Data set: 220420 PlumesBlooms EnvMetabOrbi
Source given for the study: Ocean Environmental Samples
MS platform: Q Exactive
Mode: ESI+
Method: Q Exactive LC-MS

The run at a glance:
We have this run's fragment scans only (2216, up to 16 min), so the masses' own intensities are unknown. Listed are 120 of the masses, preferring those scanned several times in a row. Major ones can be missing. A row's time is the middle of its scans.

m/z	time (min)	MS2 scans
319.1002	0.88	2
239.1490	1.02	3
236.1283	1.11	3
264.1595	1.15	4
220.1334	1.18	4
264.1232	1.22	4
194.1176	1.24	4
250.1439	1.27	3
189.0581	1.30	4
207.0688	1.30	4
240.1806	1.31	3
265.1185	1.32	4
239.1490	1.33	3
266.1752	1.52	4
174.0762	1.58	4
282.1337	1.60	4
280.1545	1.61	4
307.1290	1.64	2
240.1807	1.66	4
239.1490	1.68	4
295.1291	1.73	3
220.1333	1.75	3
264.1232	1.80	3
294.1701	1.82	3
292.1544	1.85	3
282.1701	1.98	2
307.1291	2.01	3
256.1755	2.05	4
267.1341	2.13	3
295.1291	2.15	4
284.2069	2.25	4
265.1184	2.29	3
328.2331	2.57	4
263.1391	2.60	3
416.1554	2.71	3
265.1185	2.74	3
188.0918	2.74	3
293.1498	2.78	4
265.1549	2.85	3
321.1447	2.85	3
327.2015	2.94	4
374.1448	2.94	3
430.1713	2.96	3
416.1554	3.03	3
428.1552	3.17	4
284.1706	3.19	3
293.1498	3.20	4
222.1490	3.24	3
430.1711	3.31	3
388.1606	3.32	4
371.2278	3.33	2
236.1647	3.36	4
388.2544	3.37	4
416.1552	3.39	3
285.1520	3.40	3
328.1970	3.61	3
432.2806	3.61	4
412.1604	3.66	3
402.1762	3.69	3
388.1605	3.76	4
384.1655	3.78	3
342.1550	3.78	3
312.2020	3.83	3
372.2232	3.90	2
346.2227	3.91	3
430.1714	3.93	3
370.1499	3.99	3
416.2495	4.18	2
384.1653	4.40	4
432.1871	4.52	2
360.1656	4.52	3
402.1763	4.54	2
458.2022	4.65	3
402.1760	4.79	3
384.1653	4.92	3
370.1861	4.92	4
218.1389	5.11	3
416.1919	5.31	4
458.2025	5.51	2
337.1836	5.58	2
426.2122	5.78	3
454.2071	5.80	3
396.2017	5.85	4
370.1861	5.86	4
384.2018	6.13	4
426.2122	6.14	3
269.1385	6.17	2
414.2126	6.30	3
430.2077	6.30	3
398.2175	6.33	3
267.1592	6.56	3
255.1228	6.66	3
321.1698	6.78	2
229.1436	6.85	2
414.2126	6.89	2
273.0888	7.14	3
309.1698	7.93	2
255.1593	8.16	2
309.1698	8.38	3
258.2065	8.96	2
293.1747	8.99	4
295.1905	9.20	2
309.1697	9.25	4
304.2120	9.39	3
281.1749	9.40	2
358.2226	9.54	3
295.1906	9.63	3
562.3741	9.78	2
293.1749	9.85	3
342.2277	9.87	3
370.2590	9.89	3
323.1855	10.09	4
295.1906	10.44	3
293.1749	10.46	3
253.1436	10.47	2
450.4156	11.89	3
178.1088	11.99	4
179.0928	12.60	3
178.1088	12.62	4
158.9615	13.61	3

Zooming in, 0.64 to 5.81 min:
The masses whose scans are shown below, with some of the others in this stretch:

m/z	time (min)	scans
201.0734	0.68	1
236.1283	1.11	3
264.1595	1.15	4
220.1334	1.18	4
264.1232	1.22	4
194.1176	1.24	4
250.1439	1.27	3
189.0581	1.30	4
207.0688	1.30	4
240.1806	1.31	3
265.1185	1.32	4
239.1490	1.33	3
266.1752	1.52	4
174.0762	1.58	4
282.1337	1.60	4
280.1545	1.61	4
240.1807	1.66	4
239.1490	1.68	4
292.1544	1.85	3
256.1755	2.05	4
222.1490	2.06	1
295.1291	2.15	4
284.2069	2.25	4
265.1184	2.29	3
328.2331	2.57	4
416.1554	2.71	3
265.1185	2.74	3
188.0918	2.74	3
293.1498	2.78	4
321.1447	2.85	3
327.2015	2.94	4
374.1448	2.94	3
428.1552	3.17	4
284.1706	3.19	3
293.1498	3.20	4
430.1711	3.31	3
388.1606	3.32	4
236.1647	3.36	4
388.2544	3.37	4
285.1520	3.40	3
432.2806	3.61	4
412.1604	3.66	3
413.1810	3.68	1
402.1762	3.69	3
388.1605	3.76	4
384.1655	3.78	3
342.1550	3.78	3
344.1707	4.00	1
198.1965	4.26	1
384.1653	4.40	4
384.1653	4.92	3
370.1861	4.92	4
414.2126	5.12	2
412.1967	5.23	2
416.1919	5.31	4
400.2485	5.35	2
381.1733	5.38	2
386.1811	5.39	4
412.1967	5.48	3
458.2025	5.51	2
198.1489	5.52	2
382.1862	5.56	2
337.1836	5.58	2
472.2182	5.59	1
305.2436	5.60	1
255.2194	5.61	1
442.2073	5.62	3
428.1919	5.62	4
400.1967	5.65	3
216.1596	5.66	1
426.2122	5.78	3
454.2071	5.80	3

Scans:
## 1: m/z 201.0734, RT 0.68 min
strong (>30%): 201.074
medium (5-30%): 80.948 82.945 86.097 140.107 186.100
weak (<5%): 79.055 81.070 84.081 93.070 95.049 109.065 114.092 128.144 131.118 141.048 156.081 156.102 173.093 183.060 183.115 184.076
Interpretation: No confident formula. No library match.

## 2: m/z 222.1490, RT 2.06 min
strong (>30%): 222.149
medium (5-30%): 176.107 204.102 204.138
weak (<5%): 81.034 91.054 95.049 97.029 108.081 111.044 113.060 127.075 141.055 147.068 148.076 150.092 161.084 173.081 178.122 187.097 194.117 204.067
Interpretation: Ion formula probably C13H20NO2+.
Assigned peaks:
- m/z 222.149 C13H20NO2+ (precursor)
- m/z 204.138 C13H18NO+ (loss of H2O)
- m/z 194.117 C11H16NO2+ (loss of C2H4)
- m/z 178.122 C11H16NO+ (loss of C2H4O)
- m/z 176.107 C11H14NO+ (loss of C2H6O)
- m/z 150.092 C9H12NO+ (loss of C4H8O)
- m/z 148.076 C9H10NO+ (loss of C4H10O)
- m/z 147.068 C9H9NO+•
- m/z 127.075 C7H11O2+ (loss of C6H9N)
- m/z 113.060 C6H9O2+
- m/z 111.044 C6H7O2+
- m/z 108.081 C7H10N+
- m/z 97.029 C5H5O2+
- m/z 95.049 C6H7O+
- m/z 91.054 C7H7+
- m/z 81.034 C5H5O+

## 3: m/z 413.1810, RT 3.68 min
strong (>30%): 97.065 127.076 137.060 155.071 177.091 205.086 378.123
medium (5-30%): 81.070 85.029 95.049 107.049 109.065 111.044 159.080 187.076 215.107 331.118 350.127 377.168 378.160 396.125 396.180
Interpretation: Ion C20H29O9+, likely [M+H]+ of C20H28O9; structure open.
Assigned peaks:
- m/z 331.118 C18H19O6+
- m/z 215.107 C14H15O2+
- m/z 205.086 C12H13O3+
- m/z 187.076 C12H11O2+
- m/z 177.091 C11H13O2+
- m/z 159.080 C11H11O+
- m/z 155.071 C8H11O3+
- m/z 137.060 C8H9O2+
- m/z 127.076 C7H11O2+
- m/z 111.044 C6H7O2+
- m/z 109.065 C7H9O+
- m/z 107.049 C7H7O+
- m/z 97.065 C6H9O+
- m/z 95.049 C6H7O+
- m/z 85.029 C4H5O2+
- m/z 81.070 C6H9+

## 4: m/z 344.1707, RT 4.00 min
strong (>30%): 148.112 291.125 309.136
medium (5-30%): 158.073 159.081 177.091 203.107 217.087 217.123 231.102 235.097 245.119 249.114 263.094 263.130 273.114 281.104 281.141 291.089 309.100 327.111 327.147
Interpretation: By mass alone: 148.112 C10H14N+. No confident formula. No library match.

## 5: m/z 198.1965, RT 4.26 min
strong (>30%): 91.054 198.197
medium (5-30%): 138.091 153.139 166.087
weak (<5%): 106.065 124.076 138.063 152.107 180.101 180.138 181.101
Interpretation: Mass differences fit C2H7N to 153.139. By mass alone: 153.139 C9H17N2+. Formula candidates: C11H24N3+ 0.31. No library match.

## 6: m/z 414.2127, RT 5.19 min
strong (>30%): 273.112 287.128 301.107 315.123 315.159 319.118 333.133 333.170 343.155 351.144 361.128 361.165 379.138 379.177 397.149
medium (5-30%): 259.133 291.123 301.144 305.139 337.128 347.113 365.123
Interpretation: Ion C20H32NO8+, likely [M+NH4]+ of C20H28O8; structure open.
Assigned peaks:
- m/z 361.165 C20H25O6+ (loss of 2 H2O + NH3)
- m/z 351.144 C18H23O7+
- m/z 343.155 C20H23O5+
- m/z 337.128 C17H21O7+
- m/z 333.170 C19H25O5+
- m/z 333.133 C18H21O6+
- m/z 319.118 C17H19O6+
- m/z 315.159 C19H23O4+
- m/z 315.123 C18H19O5+
- m/z 305.139 C17H21O5+
- m/z 301.144 C18H21O4+
- m/z 301.107 C17H17O5+
- m/z 287.128 C17H19O4+

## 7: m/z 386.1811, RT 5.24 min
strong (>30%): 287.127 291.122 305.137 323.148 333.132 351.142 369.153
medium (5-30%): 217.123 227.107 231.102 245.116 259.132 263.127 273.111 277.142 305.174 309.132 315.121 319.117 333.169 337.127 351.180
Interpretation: Ion C18H28NO8+, likely [M+NH4]+ of C18H24O8; structure open.

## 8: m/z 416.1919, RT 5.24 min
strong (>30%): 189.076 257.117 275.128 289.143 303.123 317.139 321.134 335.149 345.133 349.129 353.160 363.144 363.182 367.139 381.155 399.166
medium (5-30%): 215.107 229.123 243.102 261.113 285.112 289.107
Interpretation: Ion C19H30NO9+, likely [M+NH4]+ of C19H26O9; structure open.
Assigned peaks:
- m/z 399.166 C19H27O9+ (loss of NH3)
- m/z 381.155 C19H25O8+ (loss of H2O + NH3)
- m/z 367.139 C18H23O8+
- m/z 363.144 C19H23O7+ (loss of 2 H2O + NH3)
- m/z 353.160 C18H25O7+ (loss of CH5NO2)
- m/z 349.129 C18H21O7+
- m/z 345.133 C19H21O6+
- m/z 335.149 C18H23O6+
- m/z 321.134 C17H21O6+
- m/z 317.139 C18H21O5+
- m/z 303.123 C17H19O5+
- m/z 289.143 C17H21O4+
- m/z 289.107 C16H17O5+
- m/z 285.112 C17H17O4+
- m/z 275.128 C16H19O4+
- m/z 257.117 C16H17O3+
- m/z 215.107 C14H15O2+
- m/z 189.076 C8H13O5+

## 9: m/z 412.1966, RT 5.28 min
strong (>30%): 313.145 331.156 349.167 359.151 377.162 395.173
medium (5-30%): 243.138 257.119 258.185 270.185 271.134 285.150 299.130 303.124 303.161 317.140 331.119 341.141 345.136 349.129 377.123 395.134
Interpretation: The ion is C20H30NO8+. A better scan would help confirm this.

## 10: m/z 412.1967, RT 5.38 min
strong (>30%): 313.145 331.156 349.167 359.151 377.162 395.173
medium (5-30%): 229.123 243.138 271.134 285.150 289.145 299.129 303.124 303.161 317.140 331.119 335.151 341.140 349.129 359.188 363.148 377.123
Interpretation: Ion C20H30NO8+, likely [M+NH4]+ of C20H26O8; structure open.

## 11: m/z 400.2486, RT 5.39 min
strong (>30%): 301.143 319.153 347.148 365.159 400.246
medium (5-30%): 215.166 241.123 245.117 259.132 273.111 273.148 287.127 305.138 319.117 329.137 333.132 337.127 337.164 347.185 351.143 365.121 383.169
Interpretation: Ion formula probably C24H34NO4+. A better scan would help confirm this.

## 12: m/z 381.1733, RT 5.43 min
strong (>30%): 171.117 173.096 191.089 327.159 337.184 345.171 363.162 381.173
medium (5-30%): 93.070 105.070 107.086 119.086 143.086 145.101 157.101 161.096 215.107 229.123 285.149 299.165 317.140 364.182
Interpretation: Mass differences fit H2O to 363.162, CO2 to 337.184. Formula candidates: C20H29O5S+ 0.93. If C20H29O5S+: assigned ions: 363.162 C20H27O4S+, 345.171 C20H25O5+, 337.184 C19H29O3S+, 327.159 C20H23O4+, 299.165 C19H23O3+, 285.149 C18H21O3+, 229.123 C15H17O2+, 215.107 C14H15O2+, 191.089 C12H15S+, 173.096 C12H13O+, 171.117 C13H15+, 161.096 C11H13O+, 157.101 C12H13+, 145.101 C11H13+, 143.086 C11H11+, 119.086 C9H11+, 107.086 C8H11+, 105.070 C8H9+, 93.070 C7H9+. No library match.

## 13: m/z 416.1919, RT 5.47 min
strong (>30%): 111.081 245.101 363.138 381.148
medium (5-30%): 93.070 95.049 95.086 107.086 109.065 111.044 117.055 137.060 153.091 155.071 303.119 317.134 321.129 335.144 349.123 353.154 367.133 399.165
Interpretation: Ion C19H30NO9+, likely [M+NH4]+ of C19H26O9; structure open. A better scan would help confirm this.
Assigned peaks:
- m/z 399.165 C19H27O9+ (loss of NH3)
- m/z 155.071 C8H11O3+
- m/z 153.091 C9H13O2+
- m/z 137.060 C8H9O2+
- m/z 117.055 C5H9O3+
- m/z 111.081 C7H11O+
- m/z 111.044 C6H7O2+
- m/z 109.065 C7H9O+
- m/z 107.086 C8H11+
- m/z 95.086 C7H11+
- m/z 95.049 C6H7O+
- m/z 93.070 C7H9+

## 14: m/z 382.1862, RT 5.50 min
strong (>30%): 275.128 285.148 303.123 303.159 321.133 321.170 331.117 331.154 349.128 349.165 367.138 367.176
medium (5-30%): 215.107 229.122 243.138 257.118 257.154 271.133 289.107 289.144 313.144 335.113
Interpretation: Ion formula probably C19H28NO7+.
Assigned peaks:
- m/z 321.170 C18H25O5+ (loss of CH3NO2)
- m/z 321.133 C17H21O6+ (loss of C2H7NO)
- m/z 303.159 C18H23O4+ (loss of CH5NO3)
- m/z 303.123 C17H19O5+
- m/z 289.144 C17H21O4+ (loss of C2H7NO3)
- m/z 289.107 C16H17O5+
- m/z 285.148 C18H21O3+
- m/z 275.128 C16H19O4+
- m/z 271.133 C17H19O3+
- m/z 257.154 C17H21O2+
- m/z 257.118 C16H17O3+
- m/z 243.138 C16H19O2+
- m/z 229.122 C15H17O2+
- m/z 215.107 C14H15O2+

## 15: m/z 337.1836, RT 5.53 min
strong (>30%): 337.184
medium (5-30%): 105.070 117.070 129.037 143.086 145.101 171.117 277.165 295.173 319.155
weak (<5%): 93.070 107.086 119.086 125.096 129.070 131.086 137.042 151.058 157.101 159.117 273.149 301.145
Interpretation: Mass differences fit C2H2O to 295.173. Formula candidates: C19H29O3S+ 0.61. If C19H29O3S+: peaks explained: 295.173 C17H27O2S+, 273.149 C17H21O3+, 171.117 C13H15+, 159.117 C12H15+, 157.101 C12H13+, 151.058 C9H11S+, 145.101 C11H13+, 143.086 C11H11+, 137.042 C8H9S+, 131.086 C10H11+, 129.070 C10H9+, 129.037 C6H9OS+, 125.096 C8H13O+, 119.086 C9H11+, 117.070 C9H9+, 107.086 C8H11+, 105.070 C8H9+, 93.070 C7H9+. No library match.

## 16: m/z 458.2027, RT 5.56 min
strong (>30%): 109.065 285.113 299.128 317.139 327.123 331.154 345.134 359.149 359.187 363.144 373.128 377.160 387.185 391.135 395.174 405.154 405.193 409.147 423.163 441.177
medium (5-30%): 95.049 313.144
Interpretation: Ion C21H32NO10+, likely [M+NH4]+ of C21H28O10; structure open.
Assigned peaks:
- m/z 441.177 C21H29O10+ (loss of NH3)
- m/z 405.154 C21H25O8+ (loss of 2 H2O + NH3)
- m/z 377.160 C20H25O7+
- m/z 373.128 C20H21O7+
- m/z 363.144 C19H23O7+
- m/z 359.149 C20H23O6+
- m/z 345.134 C19H21O6+
- m/z 331.154 C19H23O5+
- m/z 327.123 C19H19O5+
- m/z 317.139 C18H21O5+
- m/z 313.144 C19H21O4+
- m/z 299.128 C18H19O4+
- m/z 109.065 C7H9O+
- m/z 95.049 C6H7O+

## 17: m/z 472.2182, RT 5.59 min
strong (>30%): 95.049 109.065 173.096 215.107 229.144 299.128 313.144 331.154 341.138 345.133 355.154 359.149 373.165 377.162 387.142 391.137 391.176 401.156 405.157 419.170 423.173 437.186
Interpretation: Ion C22H34NO10+, likely [M+NH4]+ of C22H30O10; structure open.
Assigned peaks:
- m/z 419.170 C22H27O8+ (loss of 2 H2O + NH3)
- m/z 391.176 C21H27O7+
- m/z 373.165 C21H25O6+
- m/z 359.149 C20H23O6+
- m/z 355.154 C21H23O5+
- m/z 345.133 C19H21O6+
- m/z 341.138 C20H21O5+
- m/z 331.154 C19H23O5+
- m/z 313.144 C19H21O4+
- m/z 229.144 C12H21O4+
- m/z 215.107 C14H15O2+
- m/z 173.096 C12H13O+
- m/z 109.065 C7H9O+
- m/z 95.049 C6H7O+

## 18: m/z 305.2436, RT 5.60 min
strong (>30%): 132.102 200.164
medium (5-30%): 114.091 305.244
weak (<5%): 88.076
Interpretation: Ion C15H33N2O4+, likely [M+H]+ of C15H32N2O4; structure open. Likely class: Carboxylic acids and derivatives.
Assigned peaks:
- m/z 305.244 C15H33N2O4+ (precursor)
- m/z 200.164 C11H22NO2+
- m/z 132.102 C6H14NO2+
- m/z 114.091 C6H12NO+
- m/z 88.076 C4H10NO+

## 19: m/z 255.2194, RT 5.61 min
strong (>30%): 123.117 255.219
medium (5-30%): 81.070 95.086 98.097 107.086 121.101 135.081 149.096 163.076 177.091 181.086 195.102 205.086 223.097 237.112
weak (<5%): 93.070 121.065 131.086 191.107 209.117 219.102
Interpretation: By mass alone: 98.097 C6H12N+. No confident formula. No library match.

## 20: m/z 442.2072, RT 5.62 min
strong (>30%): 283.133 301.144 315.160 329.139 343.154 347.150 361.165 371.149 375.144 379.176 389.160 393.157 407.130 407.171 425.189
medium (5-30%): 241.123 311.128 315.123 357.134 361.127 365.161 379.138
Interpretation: Ion C21H32NO9+, likely [M+NH4]+ of C21H28O9; structure open.
Assigned peaks:
- m/z 407.171 C21H27O8+ (loss of H2O + NH3)
- m/z 389.160 C21H25O7+ (loss of 2 H2O + NH3)
- m/z 379.176 C20H27O7+ (loss of CH5NO2)
- m/z 375.144 C20H23O7+
- m/z 371.149 C21H23O6+
- m/z 365.161 C19H25O7+ (loss of C2H7NO2)
- m/z 361.165 C20H25O6+
- m/z 357.134 C20H21O6+
- m/z 347.150 C19H23O6+
- m/z 343.154 C20H23O5+
- m/z 329.139 C19H21O5+
- m/z 315.160 C19H23O4+
- m/z 315.123 C18H19O5+
- m/z 311.128 C19H19O4+
- m/z 301.144 C18H21O4+
- m/z 283.133 C18H19O3+
- m/z 241.123 C16H17O2+

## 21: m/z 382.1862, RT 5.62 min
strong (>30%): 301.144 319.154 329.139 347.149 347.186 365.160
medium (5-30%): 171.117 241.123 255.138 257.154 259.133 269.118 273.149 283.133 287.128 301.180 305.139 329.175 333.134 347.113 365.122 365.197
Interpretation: The ion is C19H28NO7+.
Assigned peaks:
- m/z 365.160 C19H25O7+ (loss of NH3)
- m/z 347.149 C19H23O6+ (loss of H2O + NH3)
- m/z 333.134 C18H21O6+
- m/z 329.139 C19H21O5+ (loss of 2 H2O + NH3)
- m/z 319.154 C18H23O5+ (loss of CH5NO2)
- m/z 305.139 C17H21O5+ (loss of C2H7NO2)
- m/z 301.144 C18H21O4+
- m/z 287.128 C17H19O4+
- m/z 283.133 C18H19O3+
- m/z 273.149 C17H21O3+
- m/z 269.118 C17H17O3+
- m/z 259.133 C16H19O3+
- m/z 257.154 C17H21O2+
- m/z 255.138 C17H19O2+
- m/z 241.123 C16H17O2+
- m/z 171.117 C13H15+

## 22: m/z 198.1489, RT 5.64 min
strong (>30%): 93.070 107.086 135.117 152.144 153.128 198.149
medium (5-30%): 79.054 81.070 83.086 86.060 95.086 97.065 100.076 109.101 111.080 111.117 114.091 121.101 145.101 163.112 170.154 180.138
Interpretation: The ion is C11H20NO2+.
Assigned peaks:
- m/z 198.149 C11H20NO2+ (precursor)
- m/z 180.138 C11H18NO+ (loss of H2O)
- m/z 170.154 C10H20NO+ (loss of CO)
- m/z 163.112 C11H15O+ (loss of H2O + NH3)
- m/z 153.128 C10H17O+ (loss of CH3NO)
- m/z 152.144 C10H18N+ (loss of CH2O2)
- m/z 145.101 C11H13+ (loss of 2 H2O + NH3)
- m/z 135.117 C10H15+ (loss of CH5NO2)
- m/z 121.101 C9H13+ (loss of C2H7NO2)
- m/z 114.091 C6H12NO+ (loss of C5H8O)
- m/z 111.117 C8H15+ (loss of C3H5NO2)
- m/z 111.080 C7H11O+ (loss of C4H9NO)
- m/z 109.101 C8H13+ (loss of C3H7NO2)
- m/z 107.086 C8H11+ (loss of C3H9NO2)
- m/z 100.076 C5H10NO+ (loss of C6H10O)
- m/z 97.065 C6H9O+
- m/z 95.086 C7H11+
- m/z 93.070 C7H9+
- m/z 86.060 C4H8NO+
- m/z 83.086 C6H11+
- m/z 81.070 C6H9+
- m/z 79.054 C6H7+

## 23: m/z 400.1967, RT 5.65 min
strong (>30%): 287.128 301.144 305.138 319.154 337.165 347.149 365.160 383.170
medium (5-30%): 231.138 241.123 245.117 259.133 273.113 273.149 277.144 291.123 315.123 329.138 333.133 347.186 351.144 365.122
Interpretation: Ion C19H30NO8+, likely [M+NH4]+ of C19H26O8; structure open.
Assigned peaks:
- m/z 383.170 C19H27O8+ (loss of NH3)
- m/z 365.160 C19H25O7+ (loss of H2O + NH3)
- m/z 351.144 C18H23O7+
- m/z 347.149 C19H23O6+ (loss of 2 H2O + NH3)
- m/z 337.165 C18H25O6+ (loss of CH5NO2)
- m/z 333.133 C18H21O6+
- m/z 329.138 C19H21O5+
- m/z 319.154 C18H23O5+
- m/z 315.123 C18H19O5+
- m/z 305.138 C17H21O5+
- m/z 301.144 C18H21O4+
- m/z 291.123 C16H19O5+
- m/z 287.128 C17H19O4+
- m/z 277.144 C16H21O4+
- m/z 273.149 C17H21O3+
- m/z 273.113 C16H17O4+
- m/z 259.133 C16H19O3+
- m/z 241.123 C16H17O2+
- m/z 231.138 C15H19O2+

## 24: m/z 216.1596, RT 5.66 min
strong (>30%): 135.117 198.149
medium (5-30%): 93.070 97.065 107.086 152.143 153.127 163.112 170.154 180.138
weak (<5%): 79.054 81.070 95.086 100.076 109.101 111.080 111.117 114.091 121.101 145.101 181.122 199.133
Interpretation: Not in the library, but it fragments like a known compound (CCCC(C)CC(CN)CC(=O)O) offset by +27.9949 = +CO. (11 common, 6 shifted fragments) Formula C11H21NO3, [M+H]+. The formula is firmer than the structure.
Assigned peaks:
- m/z 199.133 C11H19O3+ (loss of NH3)
- m/z 198.149 C11H20NO2+ (loss of H2O)
- m/z 181.122 C11H17O2+ (loss of H2O + NH3)
- m/z 180.138 C11H18NO+ (loss of 2 H2O)
- m/z 170.154 C10H20NO+ (loss of CH2O2)
- m/z 163.112 C11H15O+ (loss of 2 H2O + NH3)
- m/z 153.127 C10H17O+ (loss of CH5NO2)
- m/z 152.143 C10H18N+ (loss of CH2O2 + H2O)
- m/z 135.117 C10H15+
- m/z 111.117 C8H15+
- m/z 111.080 C7H11O+
- m/z 109.101 C8H13+
- m/z 107.086 C8H11+
- m/z 100.076 C5H10NO+
- m/z 97.065 C6H9O+
- m/z 95.086 C7H11+
- m/z 93.070 C7H9+
- m/z 81.070 C6H9+
- m/z 79.054 C6H7+

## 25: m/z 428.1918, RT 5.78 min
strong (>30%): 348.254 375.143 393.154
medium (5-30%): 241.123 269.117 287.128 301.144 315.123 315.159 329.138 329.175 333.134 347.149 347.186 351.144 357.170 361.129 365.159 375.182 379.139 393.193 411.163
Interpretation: Ion C20H30NO9+, likely [M+NH4]+ of C20H26O9; structure open.
Assigned peaks:
- m/z 393.154 C20H25O8+ (loss of H2O + NH3)
- m/z 379.139 C19H23O8+
- m/z 375.143 C20H23O7+ (loss of 2 H2O + NH3)
- m/z 365.159 C19H25O7+ (loss of CH5NO2)
- m/z 361.129 C19H21O7+
- m/z 351.144 C18H23O7+ (loss of C2H7NO2)
- m/z 347.149 C19H23O6+
- m/z 333.134 C18H21O6+
- m/z 329.138 C19H21O5+
- m/z 315.159 C19H23O4+
- m/z 315.123 C18H19O5+
- m/z 301.144 C18H21O4+
- m/z 287.128 C17H19O4+
- m/z 269.117 C17H17O3+

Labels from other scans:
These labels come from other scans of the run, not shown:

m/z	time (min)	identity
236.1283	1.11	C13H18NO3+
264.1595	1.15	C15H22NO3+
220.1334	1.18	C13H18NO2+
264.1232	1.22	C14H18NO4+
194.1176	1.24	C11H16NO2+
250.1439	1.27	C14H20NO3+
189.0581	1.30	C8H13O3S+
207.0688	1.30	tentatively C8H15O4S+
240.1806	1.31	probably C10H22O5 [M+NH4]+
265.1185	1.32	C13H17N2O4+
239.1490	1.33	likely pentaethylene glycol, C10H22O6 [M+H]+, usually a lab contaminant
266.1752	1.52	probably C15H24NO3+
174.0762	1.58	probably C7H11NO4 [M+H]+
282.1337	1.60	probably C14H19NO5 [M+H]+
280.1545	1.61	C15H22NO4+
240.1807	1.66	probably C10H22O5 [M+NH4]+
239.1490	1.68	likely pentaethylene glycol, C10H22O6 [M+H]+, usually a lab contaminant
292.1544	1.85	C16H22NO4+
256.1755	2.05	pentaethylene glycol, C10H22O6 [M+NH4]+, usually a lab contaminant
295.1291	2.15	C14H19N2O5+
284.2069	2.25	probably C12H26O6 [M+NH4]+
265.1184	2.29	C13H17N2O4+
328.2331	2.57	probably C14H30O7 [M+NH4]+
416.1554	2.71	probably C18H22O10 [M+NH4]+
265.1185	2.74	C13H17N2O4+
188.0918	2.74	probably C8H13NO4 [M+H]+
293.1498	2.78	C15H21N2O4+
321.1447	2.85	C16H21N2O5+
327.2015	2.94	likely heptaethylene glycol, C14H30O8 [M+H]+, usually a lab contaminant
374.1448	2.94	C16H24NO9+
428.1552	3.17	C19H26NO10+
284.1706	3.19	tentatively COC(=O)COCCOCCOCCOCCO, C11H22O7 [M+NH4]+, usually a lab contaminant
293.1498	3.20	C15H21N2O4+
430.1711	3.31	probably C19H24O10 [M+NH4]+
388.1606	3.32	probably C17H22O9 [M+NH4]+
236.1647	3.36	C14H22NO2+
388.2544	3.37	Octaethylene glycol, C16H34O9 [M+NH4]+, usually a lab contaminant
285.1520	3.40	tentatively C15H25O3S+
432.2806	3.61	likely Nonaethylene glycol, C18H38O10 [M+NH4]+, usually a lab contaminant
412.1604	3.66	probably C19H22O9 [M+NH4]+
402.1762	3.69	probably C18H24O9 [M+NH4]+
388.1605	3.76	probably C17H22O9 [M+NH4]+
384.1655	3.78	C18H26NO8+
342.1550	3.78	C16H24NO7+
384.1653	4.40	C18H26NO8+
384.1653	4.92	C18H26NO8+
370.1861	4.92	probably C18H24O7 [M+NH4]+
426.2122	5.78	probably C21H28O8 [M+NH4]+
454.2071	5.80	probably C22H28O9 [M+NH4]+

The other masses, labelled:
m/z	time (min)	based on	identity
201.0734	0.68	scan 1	not assigned
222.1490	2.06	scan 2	tentatively C13H20NO2+
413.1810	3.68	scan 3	probably C20H28O9 [M+H]+
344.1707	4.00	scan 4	not assigned
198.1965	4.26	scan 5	not assigned
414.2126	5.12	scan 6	probably C20H28O8 [M+NH4]+
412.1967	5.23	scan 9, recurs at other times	probably C20H30NO8+ (perhaps background, or a peak's tail)
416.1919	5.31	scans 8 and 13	probably C19H26O9 [M+NH4]+
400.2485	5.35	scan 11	tentatively C24H34NO4+
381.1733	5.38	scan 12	not assigned
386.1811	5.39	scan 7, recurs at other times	probably C18H24O8 [M+NH4]+ (perhaps background, or a peak's tail)
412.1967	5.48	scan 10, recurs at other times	probably C20H26O8 [M+NH4]+ (perhaps background, or a peak's tail)
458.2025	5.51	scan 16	probably C21H28O10 [M+NH4]+
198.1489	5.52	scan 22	C11H20NO2+
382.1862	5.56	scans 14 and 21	tentatively C19H28NO7+
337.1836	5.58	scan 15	not assigned
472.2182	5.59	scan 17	probably C22H30O10 [M+NH4]+
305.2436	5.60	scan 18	probably C15H32N2O4 [M+H]+
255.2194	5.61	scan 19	not assigned
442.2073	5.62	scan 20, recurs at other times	probably C21H28O9 [M+NH4]+ (perhaps background, or a peak's tail)
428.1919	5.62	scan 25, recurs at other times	probably C20H26O9 [M+NH4]+ (perhaps background, or a peak's tail)
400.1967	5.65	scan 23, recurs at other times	probably C19H26O8 [M+NH4]+ (perhaps background, or a peak's tail)
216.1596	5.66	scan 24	probably C11H21NO3 [M+H]+